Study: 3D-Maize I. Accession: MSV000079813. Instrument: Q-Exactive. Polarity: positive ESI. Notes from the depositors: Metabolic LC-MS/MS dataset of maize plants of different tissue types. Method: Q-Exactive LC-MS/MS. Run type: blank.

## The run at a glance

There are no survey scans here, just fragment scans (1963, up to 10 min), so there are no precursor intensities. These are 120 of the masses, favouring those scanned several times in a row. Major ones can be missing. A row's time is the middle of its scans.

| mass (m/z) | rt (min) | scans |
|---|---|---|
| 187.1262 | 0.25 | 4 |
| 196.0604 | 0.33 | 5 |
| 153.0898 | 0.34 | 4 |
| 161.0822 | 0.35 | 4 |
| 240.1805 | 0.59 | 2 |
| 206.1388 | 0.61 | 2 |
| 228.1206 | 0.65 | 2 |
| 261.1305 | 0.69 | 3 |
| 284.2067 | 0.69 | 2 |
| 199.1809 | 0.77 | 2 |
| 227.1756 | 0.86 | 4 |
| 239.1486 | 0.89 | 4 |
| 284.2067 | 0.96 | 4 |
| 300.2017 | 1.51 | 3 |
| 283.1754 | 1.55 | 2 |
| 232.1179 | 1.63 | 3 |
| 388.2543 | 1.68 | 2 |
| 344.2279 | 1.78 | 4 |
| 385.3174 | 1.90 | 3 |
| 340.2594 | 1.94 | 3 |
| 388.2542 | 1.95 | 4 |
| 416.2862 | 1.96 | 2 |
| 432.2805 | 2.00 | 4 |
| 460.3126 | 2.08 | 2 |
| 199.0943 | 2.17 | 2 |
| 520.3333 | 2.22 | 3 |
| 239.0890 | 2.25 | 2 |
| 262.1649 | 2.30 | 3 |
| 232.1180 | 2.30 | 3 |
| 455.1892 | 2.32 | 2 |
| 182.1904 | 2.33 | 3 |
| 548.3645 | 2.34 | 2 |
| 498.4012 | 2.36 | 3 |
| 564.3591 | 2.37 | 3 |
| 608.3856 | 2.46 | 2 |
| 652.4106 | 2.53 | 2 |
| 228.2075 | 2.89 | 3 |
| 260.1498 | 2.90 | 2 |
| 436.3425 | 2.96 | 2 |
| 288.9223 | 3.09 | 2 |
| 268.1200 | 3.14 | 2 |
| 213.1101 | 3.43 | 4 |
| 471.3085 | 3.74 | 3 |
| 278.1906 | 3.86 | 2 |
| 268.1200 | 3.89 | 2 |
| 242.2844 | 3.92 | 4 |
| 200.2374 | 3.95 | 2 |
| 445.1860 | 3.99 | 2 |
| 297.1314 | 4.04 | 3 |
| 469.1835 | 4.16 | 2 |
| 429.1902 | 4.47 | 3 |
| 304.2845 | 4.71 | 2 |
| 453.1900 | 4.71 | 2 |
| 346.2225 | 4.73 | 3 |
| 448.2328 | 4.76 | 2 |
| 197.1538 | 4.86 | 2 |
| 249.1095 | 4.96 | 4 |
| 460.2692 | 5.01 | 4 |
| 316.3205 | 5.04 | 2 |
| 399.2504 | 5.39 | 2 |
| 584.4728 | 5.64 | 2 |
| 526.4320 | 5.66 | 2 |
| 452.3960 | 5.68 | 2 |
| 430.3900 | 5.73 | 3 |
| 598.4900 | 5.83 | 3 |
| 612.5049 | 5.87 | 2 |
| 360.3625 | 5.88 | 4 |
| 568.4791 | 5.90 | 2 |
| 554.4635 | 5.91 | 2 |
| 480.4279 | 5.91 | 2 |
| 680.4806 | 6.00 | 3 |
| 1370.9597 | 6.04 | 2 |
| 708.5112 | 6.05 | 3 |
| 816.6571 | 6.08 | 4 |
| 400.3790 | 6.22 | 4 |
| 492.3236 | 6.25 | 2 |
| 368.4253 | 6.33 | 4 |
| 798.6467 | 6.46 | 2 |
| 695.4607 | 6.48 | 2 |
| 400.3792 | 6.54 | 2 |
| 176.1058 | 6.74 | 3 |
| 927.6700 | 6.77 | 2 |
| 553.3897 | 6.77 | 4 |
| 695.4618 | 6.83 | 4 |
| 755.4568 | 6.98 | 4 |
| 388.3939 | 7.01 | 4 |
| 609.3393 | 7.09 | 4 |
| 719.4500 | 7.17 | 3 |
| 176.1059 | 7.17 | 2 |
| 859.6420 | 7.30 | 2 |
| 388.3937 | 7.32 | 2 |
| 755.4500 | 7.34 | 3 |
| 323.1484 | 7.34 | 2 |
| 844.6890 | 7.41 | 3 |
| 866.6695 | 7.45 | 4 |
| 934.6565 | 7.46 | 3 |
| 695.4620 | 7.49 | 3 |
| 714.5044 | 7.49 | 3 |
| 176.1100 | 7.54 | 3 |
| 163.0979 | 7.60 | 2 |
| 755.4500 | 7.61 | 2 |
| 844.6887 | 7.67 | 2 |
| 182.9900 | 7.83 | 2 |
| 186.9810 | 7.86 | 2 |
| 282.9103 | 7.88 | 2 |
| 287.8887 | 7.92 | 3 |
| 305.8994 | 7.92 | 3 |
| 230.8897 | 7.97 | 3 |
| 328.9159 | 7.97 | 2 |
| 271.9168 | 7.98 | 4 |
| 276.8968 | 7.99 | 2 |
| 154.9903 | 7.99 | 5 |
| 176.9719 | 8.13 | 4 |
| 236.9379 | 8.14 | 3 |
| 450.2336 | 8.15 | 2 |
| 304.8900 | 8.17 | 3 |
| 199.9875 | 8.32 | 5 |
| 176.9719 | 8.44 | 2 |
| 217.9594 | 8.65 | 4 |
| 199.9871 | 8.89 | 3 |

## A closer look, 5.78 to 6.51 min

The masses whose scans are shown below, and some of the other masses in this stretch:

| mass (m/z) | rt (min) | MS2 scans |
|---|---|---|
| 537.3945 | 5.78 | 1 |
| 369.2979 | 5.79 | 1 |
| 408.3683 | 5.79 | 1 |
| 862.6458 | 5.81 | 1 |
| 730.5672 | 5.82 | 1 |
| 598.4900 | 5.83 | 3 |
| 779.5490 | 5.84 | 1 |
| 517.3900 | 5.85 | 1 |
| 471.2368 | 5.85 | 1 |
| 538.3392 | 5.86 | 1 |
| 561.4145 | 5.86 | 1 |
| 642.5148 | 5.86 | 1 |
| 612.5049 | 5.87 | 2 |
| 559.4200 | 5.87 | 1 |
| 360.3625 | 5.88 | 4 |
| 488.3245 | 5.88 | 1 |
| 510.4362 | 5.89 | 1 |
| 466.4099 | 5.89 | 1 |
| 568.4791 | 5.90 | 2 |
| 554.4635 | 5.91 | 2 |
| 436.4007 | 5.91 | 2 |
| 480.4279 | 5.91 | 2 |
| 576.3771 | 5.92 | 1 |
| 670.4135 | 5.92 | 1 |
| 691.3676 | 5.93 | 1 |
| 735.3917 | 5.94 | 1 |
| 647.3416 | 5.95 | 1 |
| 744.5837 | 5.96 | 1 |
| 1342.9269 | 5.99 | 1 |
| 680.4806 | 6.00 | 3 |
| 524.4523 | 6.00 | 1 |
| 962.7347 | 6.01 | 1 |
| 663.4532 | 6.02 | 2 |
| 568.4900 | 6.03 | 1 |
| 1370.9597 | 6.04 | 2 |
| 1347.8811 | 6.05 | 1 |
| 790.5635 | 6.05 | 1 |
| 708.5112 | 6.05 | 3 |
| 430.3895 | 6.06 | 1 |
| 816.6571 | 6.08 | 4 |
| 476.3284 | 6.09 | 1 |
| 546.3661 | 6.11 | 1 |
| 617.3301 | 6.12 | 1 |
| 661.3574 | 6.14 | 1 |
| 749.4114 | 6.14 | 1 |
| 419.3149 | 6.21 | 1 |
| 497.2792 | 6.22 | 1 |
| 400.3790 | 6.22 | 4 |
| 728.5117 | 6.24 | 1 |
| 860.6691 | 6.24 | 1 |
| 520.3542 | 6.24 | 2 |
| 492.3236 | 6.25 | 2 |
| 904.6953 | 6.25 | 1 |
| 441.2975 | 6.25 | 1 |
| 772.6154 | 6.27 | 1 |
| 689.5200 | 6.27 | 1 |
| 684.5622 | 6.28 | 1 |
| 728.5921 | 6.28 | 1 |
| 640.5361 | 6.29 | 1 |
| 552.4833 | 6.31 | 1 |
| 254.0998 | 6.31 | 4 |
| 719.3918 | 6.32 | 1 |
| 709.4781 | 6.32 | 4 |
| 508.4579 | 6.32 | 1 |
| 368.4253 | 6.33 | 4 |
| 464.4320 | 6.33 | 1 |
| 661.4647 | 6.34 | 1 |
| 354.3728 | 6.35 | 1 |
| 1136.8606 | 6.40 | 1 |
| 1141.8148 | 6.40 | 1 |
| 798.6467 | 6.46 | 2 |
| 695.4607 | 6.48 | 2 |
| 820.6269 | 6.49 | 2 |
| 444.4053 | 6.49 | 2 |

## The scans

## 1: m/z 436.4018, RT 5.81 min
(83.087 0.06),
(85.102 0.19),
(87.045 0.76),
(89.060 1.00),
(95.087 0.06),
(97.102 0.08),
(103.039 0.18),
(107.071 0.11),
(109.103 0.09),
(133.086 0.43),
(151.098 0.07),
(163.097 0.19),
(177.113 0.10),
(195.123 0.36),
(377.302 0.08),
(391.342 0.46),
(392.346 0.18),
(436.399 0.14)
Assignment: Fragments with one fitting formula: 151.098 C7H11N4+, 133.086 C6H13O3+, 107.071 C4H11O3+, 103.039 C4H7O3+, 97.102 C7H13+, 89.060 C4H9O2+, 87.045 C4H7O2+, 85.102 C6H13+. Often a marker: 133.086 (polyethylene glycol unit), 89.060 (polyethylene glycol unit); isomers are possible.

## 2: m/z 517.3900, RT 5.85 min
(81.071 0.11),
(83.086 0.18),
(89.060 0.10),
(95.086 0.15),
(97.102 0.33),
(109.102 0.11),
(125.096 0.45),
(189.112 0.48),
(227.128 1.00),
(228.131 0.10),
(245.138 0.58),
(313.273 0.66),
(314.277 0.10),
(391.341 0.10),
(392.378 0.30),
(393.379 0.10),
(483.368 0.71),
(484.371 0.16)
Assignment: Fragments with one fitting formula: 125.096 C8H13O+, 109.102 C8H13+, 97.102 C7H13+, 95.086 C7H11+, 89.060 C4H9O2+, 83.086 C6H11+, 81.071 C6H9+.

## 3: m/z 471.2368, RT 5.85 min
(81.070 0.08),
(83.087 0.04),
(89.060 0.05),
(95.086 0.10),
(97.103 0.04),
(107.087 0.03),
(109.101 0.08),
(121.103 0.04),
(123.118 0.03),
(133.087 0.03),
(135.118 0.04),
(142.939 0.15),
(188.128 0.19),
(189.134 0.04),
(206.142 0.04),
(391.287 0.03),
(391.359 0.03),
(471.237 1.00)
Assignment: Fragments with one fitting formula: 109.101 C8H13+, 95.086 C7H11+, 89.060 C4H9O2+, 81.070 C6H9+. Often a marker: 89.060 (polyethylene glycol unit); isomers are possible.

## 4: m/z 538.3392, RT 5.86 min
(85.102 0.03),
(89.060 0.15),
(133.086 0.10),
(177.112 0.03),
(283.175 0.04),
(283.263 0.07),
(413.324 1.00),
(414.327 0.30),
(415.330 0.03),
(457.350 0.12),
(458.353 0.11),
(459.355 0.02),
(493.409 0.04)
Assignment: Fragments with one fitting formula: 133.086 C6H13O3+, 89.060 C4H9O2+.

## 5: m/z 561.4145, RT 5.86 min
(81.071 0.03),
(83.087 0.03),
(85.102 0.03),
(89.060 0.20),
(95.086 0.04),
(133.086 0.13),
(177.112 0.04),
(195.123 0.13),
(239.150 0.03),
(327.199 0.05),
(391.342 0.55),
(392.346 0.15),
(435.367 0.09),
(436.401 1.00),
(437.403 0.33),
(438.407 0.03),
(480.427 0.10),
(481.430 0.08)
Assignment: Fragments with one fitting formula: 133.086 C6H13O3+, 89.060 C4H9O2+. Often a marker: 89.060 (polyethylene glycol unit); isomers are possible.

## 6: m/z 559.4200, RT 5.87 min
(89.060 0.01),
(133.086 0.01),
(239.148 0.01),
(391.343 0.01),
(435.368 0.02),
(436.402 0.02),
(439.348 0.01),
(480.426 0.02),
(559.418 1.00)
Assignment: Composition C29H60NaO8+; not identified further. Another ion of the same compound would help confirm this.

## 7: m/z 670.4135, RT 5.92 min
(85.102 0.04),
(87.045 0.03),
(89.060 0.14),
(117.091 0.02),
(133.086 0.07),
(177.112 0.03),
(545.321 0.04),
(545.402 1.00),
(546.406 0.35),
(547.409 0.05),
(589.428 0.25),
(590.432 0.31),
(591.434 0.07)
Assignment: Fragments with one fitting formula: 133.086 C6H13O3+, 89.060 C4H9O2+.

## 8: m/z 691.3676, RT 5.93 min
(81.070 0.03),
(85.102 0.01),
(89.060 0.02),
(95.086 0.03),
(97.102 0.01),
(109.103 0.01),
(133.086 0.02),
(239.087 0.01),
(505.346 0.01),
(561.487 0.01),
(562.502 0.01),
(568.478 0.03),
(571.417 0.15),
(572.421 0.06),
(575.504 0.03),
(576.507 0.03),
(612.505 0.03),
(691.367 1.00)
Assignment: Fragments with one fitting formula: 97.102 C7H13+, 95.086 C7H11+, 89.060 C4H9O2+, 85.102 C6H13+, 81.070 C6H9+.

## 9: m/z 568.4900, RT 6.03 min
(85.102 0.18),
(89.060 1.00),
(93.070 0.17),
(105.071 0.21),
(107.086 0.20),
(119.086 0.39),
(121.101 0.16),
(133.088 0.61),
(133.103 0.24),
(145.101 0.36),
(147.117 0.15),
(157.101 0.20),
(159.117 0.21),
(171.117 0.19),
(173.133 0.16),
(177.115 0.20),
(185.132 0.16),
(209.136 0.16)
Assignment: Fragments with one fitting formula: 173.133 C13H17+, 171.117 C13H15+, 159.117 C12H15+, 157.101 C12H13+, 147.117 C11H15+, 145.101 C11H13+, 121.101 C9H13+, 119.086 C9H11+, 107.086 C8H11+, 93.070 C7H9+, 89.060 C4H9O2+, 85.102 C6H13+. Often a marker: 89.060 (polyethylene glycol unit); isomers are possible.

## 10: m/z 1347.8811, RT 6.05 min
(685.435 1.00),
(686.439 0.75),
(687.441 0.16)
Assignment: Composition C84H126NaO8P2+; not identified further. Another ion of the same compound would help confirm this. Some main peaks are unassigned, so the spectrum may be mixed.

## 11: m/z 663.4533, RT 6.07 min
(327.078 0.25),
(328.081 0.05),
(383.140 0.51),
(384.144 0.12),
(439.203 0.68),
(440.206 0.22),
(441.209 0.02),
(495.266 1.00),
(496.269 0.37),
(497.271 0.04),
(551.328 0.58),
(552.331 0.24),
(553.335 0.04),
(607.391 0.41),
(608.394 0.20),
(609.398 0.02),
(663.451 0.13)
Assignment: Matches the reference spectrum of Tris(2,4-di-tert-butylphenyl)phosphate. Formula C42H63O4P, ion [M+H]+, structure CC(C)(C)c1ccc(OP(=O)(Oc2ccc(C(C)(C)C)cc2C(C)(C)C)Oc2ccc(C(C)(C)C)cc2C(C)(C)C)c(C(C)(C)C)c1.
Peak assignments:
- 663.451 precursor
- 607.391 C38H56O4P+
- 495.266 C30H40O4P+
- 439.203 C26H32O4P+

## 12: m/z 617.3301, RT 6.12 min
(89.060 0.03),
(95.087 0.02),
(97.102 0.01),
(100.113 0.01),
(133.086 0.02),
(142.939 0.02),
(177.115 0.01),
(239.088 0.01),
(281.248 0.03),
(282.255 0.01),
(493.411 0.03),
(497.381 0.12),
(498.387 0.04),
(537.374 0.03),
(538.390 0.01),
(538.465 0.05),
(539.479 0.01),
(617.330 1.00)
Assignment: Best ion formula, uncertain: C30H45N6O8+. The call may need more than this one scan.

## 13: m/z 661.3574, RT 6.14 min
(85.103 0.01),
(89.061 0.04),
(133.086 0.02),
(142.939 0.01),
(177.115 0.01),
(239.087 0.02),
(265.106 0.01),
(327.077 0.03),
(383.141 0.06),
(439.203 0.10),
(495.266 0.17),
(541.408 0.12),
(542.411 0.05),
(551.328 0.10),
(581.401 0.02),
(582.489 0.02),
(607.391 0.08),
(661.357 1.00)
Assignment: Best ion formula, uncertain: C36H53O11+. The call may need more than this one scan.

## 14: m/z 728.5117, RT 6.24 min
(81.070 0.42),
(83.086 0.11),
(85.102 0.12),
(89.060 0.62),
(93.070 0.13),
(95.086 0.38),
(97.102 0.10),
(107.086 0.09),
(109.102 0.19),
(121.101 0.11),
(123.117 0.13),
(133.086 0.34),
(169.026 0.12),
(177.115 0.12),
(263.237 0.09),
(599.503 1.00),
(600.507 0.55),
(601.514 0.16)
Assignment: Fragments with one fitting formula: 133.086 C6H13O3+, 123.117 C9H15+, 121.101 C9H13+, 109.102 C8H13+, 107.086 C8H11+, 97.102 C7H13+, 95.086 C7H11+, 93.070 C7H9+, 89.060 C4H9O2+, 85.102 C6H13+, 83.086 C6H11+, 81.070 C6H9+. Often a marker: 133.086 (polyethylene glycol unit), 89.060 (polyethylene glycol unit); isomers are possible.

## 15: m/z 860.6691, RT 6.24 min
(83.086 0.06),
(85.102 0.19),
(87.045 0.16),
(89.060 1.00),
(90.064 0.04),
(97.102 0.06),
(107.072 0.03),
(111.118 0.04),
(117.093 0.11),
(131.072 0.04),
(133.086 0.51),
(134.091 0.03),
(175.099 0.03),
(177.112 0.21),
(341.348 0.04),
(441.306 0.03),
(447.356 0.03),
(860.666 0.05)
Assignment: [M+NH4]+ of C44H90O14; a weak lead is CCCCCCCCCCCCCCCCCCOCCOCCOCCOCCOCCOCCOCCOCCOCCOCCOCCOCCOCCO or something close to it.
Peak assignments:
- 860.666 precursor
- 177.112 C8H17O4+
- 133.086 C6H13O3+
- 97.102 C7H13+
- 89.060 C4H9O2+
- 87.045 C4H7O2+
- 85.102 C6H13+
- 83.086 C6H11+

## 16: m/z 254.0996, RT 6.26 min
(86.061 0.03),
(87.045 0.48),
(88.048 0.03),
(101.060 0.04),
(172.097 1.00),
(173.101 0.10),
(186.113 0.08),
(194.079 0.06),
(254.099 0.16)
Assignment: Tentatively 2-[acetyl(2-acetyloxyethyl)amino]ethyl acetate, CC(=O)OCCN(CCOC(C)=O)C(C)=O (C10H17NO5, [M+Na]+).
Peak assignments:
- 254.099 precursor
- 194.079 C8H13NNaO3+
- 186.113 C9H16NO3+
- 172.097 C8H14NO3+
- 87.045 C4H7O2+
Ranked candidates for C10H17NO5 [M+Na]+:
- 2-[acetyl(2-acetyloxyethyl)amino]ethyl acetate, CC(=O)OCCN(CCOC(C)=O)C(C)=O (0.65)
- none of these (0.35)

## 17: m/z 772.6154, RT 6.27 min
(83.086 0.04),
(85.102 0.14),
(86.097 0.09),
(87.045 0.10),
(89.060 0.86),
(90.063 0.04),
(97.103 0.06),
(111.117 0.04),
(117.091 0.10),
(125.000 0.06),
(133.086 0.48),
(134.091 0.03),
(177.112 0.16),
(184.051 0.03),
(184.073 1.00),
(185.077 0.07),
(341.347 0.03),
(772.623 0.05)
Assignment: Fragments with one fitting formula: 133.086 C6H13O3+, 117.091 C6H13O2+, 89.060 C4H9O2+, 87.045 C4H7O2+, 86.097 C5H12N+, 85.102 C6H13+. Often a marker: 133.086 (polyethylene glycol unit), 89.060 (polyethylene glycol unit); isomers are possible.

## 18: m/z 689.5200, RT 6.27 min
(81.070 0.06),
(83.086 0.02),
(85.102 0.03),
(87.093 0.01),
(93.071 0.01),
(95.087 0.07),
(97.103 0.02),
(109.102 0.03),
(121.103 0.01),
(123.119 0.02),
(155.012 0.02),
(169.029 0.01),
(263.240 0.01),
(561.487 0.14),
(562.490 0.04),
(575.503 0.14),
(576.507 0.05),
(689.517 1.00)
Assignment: Ion C36H74NaO10+, likely [M+Na]+ of C36H74O10; structure open. Class: Organooxygen compounds. Another ion of the same compound would help confirm this.
Peak assignments:
- 689.517 precursor
- 109.102 C8H13+
- 85.102 C6H13+
- 83.086 C6H11+
- 81.070 C6H9+

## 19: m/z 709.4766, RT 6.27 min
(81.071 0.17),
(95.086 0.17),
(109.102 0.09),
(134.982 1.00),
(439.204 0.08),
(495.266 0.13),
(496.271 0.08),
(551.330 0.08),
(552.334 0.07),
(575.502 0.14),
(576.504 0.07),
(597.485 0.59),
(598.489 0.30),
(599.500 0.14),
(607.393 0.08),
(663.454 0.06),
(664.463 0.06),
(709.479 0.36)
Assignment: Ion C38H71NaO8P+, likely [M+Na]+ of C38H71O8P; structure open.
Peak assignments:
- 709.479 precursor
- 575.502 C35H68NaO4+
- 134.982 CH5NaO4P+
- 109.102 C8H13+
- 95.086 C7H11+
Ranked candidates for C38H71O8P [M+Na]+:
- CCCCCC=CCC=CCCCCCCCC(=O)OC(COC(=O)CCCCCCCCCCCCCCC)COP(=O)(O)OC (0.21)
- CCCC=CCC=CCCCCCCCC(=O)OC(COC(=O)CCCCCCCCCCCCCCCCC)COP(=O)(O)OC (0.04)
- CCCCCC=CCC=CCCCCCCCCCC(=O)OC(COC(=O)CCCCCCCCCCCCC)COP(=O)(O)OC (0.03)
- CCCCCCC=CCC=CCCCCCCCC(=O)OC(COC(=O)CCCCCCCCCCCCCC)COP(=O)(O)OC (0.03)
- none of these (0.69)

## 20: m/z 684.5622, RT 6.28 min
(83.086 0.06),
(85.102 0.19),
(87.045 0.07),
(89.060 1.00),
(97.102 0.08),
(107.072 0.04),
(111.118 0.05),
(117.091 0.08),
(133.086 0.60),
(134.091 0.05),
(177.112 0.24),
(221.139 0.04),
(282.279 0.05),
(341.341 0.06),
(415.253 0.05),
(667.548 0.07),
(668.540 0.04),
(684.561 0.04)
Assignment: Elutes with scan 18, and together they fit one molecule, C36H74O10, as [M+Na]+ there and [M+NH4]+ here. [M+NH4]+ of C36H74O10; a weak lead is CCCCCCCCCCCCCCCCCCOCCOCCOCCOCCOCCOCCOCCOCCOCCO or something close to it.
Peak assignments:
- 684.561 precursor
- 282.279 C18H36NO+
- 117.091 C6H13O2+
- 97.102 C7H13+
- 87.045 C4H7O2+
- 85.102 C6H13+
- 83.086 C6H11+

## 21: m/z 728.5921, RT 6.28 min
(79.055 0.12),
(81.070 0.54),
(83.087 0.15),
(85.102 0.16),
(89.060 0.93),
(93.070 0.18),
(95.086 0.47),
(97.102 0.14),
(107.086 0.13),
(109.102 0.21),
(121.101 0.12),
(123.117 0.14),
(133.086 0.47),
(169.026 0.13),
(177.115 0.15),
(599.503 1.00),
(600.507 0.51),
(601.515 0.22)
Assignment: Fragments with one fitting formula: 133.086 C6H13O3+, 123.117 C9H15+, 121.101 C9H13+, 109.102 C8H13+, 107.086 C8H11+, 97.102 C7H13+, 95.086 C7H11+, 93.070 C7H9+, 89.060 C4H9O2+, 85.102 C6H13+, 81.070 C6H9+, 79.055 C6H7+. Often a marker: 133.086 (polyethylene glycol unit), 89.060 (polyethylene glycol unit); isomers are possible.

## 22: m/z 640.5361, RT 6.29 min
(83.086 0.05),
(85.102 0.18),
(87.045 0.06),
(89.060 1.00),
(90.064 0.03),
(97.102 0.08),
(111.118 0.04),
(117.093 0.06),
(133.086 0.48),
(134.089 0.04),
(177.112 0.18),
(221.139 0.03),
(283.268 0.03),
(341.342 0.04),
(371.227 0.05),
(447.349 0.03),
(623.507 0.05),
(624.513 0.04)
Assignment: [M+NH4]+ of C34H70O9; a weak lead is CCCCCCCCCCCCCCCCCCOCCOCCOCCOCCOCCOCCOCCOCCO or something close to it. Class: Organooxygen compounds.
Peak assignments:
- 371.227 C16H35O9+
- 341.342 C22H45O2+
- 97.102 C7H13+
- 85.102 C6H13+
- 83.086 C6H11+

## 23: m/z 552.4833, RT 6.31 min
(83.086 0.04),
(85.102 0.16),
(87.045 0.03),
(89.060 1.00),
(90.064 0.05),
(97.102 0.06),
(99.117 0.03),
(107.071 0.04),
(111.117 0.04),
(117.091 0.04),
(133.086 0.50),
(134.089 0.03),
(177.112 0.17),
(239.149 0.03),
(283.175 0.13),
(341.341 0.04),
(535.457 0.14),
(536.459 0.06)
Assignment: [M+NH4]+ of C30H62O7; probably CCCCCCCCCCCCCCCCCCOCCOCCOCCOCCOCCOCCO or a near isomer.
Peak assignments:
- 535.457 C30H63O7+
- 283.175 C12H27O7+
- 111.117 C8H15+
- 97.102 C7H13+
- 85.102 C6H13+

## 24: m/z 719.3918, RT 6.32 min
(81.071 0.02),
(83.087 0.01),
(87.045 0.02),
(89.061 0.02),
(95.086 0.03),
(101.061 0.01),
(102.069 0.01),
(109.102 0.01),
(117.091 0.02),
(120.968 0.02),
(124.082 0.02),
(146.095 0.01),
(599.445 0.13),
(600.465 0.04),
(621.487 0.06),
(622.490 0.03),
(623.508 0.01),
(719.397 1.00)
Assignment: Fragments with one fitting formula: 117.091 C6H13O2+, 109.102 C8H13+, 95.086 C7H11+.

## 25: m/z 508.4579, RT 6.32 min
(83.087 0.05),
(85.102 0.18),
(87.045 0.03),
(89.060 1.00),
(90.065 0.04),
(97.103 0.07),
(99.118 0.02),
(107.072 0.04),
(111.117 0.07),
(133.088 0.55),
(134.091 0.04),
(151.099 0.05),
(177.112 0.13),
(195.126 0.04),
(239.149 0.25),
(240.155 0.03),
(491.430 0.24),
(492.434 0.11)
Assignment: [M+NH4]+ of C28H58O6; a weak lead is 2-[2-[2-[2-(2-octadecoxyethoxy)ethoxy]ethoxy]ethoxy]ethanol, CCCCCCCCCCCCCCCCCCOCCOCCOCCOCCOCCO or something close to it.
Peak assignments:
- 491.430 C28H59O6+
- 239.149 C10H23O6+
- 111.117 C8H15+
- 85.102 C6H13+

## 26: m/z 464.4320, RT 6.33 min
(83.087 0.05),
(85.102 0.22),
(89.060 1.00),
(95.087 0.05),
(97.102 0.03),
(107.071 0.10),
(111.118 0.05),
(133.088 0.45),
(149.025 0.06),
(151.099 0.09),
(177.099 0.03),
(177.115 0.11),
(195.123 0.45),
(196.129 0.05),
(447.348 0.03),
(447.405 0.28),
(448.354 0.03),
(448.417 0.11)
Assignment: [M+NH4]+ of C26H54O5; a weak lead is 2-[2-[2-(2-octadecoxyethoxy)ethoxy]ethoxy]ethanol, CCCCCCCCCCCCCCCCCCOCCOCCOCCOCCO or something close to it.
Peak assignments:
- 447.405 C26H55O5+
- 195.123 C8H19O5+
- 111.118 C8H15+
- 107.071 C4H11O3+
- 85.102 C6H13+

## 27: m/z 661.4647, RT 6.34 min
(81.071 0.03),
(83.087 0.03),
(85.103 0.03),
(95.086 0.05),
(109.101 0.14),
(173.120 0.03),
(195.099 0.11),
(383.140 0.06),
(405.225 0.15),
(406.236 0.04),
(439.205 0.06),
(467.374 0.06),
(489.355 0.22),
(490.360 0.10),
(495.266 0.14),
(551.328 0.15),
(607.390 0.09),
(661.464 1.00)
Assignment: Appears at about the same time as scan 22, and together they fit one molecule, C34H70O9, as [M+NH4]+ there and [M+K]+ here. Without that clue: Best ion formula, uncertain: C37H66NaO8+. This scan alone may not settle the call.

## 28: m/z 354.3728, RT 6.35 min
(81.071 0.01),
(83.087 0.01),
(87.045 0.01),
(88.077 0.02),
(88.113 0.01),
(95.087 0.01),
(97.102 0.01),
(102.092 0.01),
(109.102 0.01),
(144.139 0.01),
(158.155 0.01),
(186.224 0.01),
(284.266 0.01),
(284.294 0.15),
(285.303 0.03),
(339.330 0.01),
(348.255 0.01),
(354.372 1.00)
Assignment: Composition C23H48NO+; not identified further.

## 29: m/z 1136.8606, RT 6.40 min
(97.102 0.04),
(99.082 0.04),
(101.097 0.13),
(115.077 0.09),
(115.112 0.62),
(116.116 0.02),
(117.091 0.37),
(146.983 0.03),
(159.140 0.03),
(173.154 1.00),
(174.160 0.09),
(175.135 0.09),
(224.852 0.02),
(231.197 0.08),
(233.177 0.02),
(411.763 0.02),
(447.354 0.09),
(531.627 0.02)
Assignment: Fragments with one fitting formula: 117.091 C6H13O2+, 115.112 C7H15O+.

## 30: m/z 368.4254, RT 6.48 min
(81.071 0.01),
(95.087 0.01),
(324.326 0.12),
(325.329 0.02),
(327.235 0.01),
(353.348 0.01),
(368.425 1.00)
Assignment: Best ion formula, uncertain: C25H54N+. This scan alone may not settle the call.

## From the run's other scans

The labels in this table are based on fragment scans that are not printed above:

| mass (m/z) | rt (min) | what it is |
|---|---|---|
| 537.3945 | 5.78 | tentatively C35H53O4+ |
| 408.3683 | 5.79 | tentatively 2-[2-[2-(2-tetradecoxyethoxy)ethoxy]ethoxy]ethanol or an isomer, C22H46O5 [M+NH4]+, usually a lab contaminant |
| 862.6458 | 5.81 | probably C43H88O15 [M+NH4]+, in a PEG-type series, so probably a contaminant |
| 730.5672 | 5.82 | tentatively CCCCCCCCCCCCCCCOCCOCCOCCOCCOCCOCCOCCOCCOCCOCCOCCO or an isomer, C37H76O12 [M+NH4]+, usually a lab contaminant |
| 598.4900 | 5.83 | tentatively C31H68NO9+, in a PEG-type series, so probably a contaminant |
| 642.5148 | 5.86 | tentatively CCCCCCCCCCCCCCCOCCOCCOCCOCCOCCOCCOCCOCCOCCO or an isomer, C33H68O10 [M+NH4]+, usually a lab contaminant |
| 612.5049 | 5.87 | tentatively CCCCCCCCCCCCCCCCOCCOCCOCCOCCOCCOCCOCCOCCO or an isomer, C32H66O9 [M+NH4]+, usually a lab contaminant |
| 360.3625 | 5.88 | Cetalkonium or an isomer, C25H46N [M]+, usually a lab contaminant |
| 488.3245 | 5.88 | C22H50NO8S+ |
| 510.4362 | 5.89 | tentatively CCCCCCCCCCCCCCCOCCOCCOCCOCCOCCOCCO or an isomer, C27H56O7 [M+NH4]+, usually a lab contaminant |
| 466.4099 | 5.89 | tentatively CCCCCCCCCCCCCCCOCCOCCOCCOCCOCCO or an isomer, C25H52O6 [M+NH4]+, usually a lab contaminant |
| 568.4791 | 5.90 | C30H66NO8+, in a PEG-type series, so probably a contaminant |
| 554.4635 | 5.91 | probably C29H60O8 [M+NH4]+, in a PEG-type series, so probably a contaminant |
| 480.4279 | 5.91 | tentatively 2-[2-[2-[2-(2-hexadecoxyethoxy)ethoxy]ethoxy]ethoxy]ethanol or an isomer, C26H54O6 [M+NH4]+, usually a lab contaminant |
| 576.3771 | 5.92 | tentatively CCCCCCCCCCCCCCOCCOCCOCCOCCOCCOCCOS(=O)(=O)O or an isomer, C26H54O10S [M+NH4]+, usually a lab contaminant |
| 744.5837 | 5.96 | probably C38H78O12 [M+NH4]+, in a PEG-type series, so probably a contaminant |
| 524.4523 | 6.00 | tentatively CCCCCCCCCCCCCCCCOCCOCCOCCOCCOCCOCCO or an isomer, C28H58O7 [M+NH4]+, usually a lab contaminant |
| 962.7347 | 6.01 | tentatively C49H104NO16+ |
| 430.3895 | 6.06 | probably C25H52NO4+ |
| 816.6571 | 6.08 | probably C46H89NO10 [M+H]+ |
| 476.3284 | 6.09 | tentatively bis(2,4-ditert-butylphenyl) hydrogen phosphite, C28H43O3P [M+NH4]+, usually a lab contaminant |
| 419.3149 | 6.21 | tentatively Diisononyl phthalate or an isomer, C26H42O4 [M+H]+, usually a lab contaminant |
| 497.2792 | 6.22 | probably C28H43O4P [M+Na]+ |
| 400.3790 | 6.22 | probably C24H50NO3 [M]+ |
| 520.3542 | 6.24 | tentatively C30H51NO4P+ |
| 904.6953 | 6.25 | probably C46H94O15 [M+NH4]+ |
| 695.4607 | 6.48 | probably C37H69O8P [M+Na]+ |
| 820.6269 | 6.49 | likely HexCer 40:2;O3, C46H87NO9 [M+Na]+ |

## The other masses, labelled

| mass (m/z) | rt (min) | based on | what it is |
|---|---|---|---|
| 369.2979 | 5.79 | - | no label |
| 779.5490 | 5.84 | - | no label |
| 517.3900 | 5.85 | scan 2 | no label |
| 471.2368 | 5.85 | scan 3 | no label |
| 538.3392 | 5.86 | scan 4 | no label |
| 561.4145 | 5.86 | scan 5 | no label |
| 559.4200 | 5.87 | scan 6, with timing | probably [M+Na]+ of the molecule that gives 554.4635 (C29H60O8), in a PEG-type series, so probably a contaminant |
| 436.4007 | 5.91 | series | likely an ethoxylated polymer, one of a series 44.026 Da apart in neutral mass |
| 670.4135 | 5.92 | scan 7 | no label |
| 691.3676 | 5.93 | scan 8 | no label |
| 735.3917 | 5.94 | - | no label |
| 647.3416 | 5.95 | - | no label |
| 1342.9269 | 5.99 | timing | probably [2M+NH4]+ of the molecule that gives 663.4532 (putatively Tris(2,4-di-tert-butylphenyl)phosphate), usually a lab contaminant |
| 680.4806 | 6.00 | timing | probably [M+NH4]+ of the molecule that gives 663.4532 (putatively Tris(2,4-di-tert-butylphenyl)phosphate), usually a lab contaminant |
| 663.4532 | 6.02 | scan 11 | putatively Tris(2,4-di-tert-butylphenyl)phosphate, C42H63O4P [M+H]+, usually a lab contaminant |
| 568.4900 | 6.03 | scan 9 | no label |
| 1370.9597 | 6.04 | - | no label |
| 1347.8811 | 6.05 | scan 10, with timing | probably [2M+Na]+ of the molecule that gives 663.4532 (putatively Tris(2,4-di-tert-butylphenyl)phosphate), usually a lab contaminant |
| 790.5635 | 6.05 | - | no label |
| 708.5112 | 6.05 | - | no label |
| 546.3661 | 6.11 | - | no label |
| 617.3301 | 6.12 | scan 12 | tentatively C30H45N6O8+ |
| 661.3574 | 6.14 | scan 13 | tentatively C36H53O11+ |
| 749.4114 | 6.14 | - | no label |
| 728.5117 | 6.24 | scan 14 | no label |
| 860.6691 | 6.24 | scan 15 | tentatively CCCCCCCCCCCCCCCCCCOCCOCCOCCOCCOCCOCCOCCOCCOCCOCCOCCOCCOCCO or an isomer, C44H90O14 [M+NH4]+, usually a lab contaminant |
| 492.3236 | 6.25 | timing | probably [M+NH4]+ of the molecule that gives 497.2792 (C28H43O4P) |
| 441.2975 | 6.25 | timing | probably [M+Na]+ of the molecule that gives 419.3149 (tentatively Diisononyl phthalate or an isomer), usually a lab contaminant |
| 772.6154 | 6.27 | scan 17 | no label |
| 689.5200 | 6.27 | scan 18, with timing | probably [M+Na]+ of the molecule that gives 684.5622 (C36H74O10), usually a lab contaminant |
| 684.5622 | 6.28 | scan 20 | tentatively CCCCCCCCCCCCCCCCCCOCCOCCOCCOCCOCCOCCOCCOCCOCCO or an isomer, C36H74O10 [M+NH4]+, usually a lab contaminant |
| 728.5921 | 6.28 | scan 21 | no label |
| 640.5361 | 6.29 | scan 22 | tentatively CCCCCCCCCCCCCCCCCCOCCOCCOCCOCCOCCOCCOCCOCCO or an isomer, C34H70O9 [M+NH4]+, usually a lab contaminant |
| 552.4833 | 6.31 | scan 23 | likely CCCCCCCCCCCCCCCCCCOCCOCCOCCOCCOCCOCCO or an isomer, C30H62O7 [M+NH4]+, usually a lab contaminant |
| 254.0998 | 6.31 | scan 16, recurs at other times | tentatively 2-[acetyl(2-acetyloxyethyl)amino]ethyl acetate, C10H17NO5 [M+Na]+, usually a lab contaminant (perhaps background, or a peak's tail) |
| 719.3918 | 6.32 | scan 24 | no label |
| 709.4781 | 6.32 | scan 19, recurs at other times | probably C38H71O8P [M+Na]+ (perhaps background, or a peak's tail) |
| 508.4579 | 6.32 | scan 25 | tentatively 2-[2-[2-[2-(2-octadecoxyethoxy)ethoxy]ethoxy]ethoxy]ethanol or an isomer, C28H58O6 [M+NH4]+, usually a lab contaminant |
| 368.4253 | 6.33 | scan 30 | tentatively C25H54N+ |
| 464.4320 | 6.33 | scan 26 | tentatively 2-[2-[2-(2-octadecoxyethoxy)ethoxy]ethoxy]ethanol or an isomer, C26H54O5 [M+NH4]+, usually a lab contaminant |
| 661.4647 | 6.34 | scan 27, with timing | tentatively C37H66NaO8+, though it may just be [M+K]+ of the molecule that gives 640.5361 (tentatively CCCCCCCCCCCCCCCCCCOCCOCCOCCOCCOCCOCCOCCOCCO or an isomer), usually a lab contaminant |
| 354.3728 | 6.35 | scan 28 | probably C23H48NO+ |
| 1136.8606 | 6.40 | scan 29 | no label |
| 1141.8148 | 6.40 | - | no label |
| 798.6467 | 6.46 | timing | probably [M+H]+ of the molecule that gives 820.6269 (likely HexCer 40:2;O3) |
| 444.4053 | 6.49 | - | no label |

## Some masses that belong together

- At 5.91 min, 2 masses probably come from one molecule, C29H60O8, in a PEG-type series, so probably a contaminant: 554.4635 [M+NH4]+ and 559.4200 [M+Na]+.
- At 6.02 min, 4 masses probably come from one molecule, putatively Tris(2,4-di-tert-butylphenyl)phosphate (C42H63O4P), usually a lab contaminant: 663.4532 [M+H]+, 680.4806 [M+NH4]+, 1347.8811 [2M+Na]+ and 1342.9269 [2M+NH4]+.
- At 6.21 min, 2 masses probably come from one molecule, tentatively Diisononyl phthalate or an isomer (C26H42O4), usually a lab contaminant: 419.3149 [M+H]+ and 441.2975 [M+Na]+.
- At 6.22 min, 2 masses probably come from one molecule, C28H43O4P: 497.2792 [M+Na]+ and 492.3236 [M+NH4]+.
- At 6.28 min, 2 masses probably come from one molecule, tentatively CCCCCCCCCCCCCCCCCCOCCOCCOCCOCCOCCOCCOCCOCCOCCO or an isomer (C36H74O10), usually a lab contaminant: 684.5622 [M+NH4]+ and 689.5200 [M+Na]+.
- At 6.49 min, 2 masses probably come from one molecule, likely HexCer 40:2;O3 (C46H87NO9): 820.6269 [M+Na]+ and 798.6467 [M+H]+.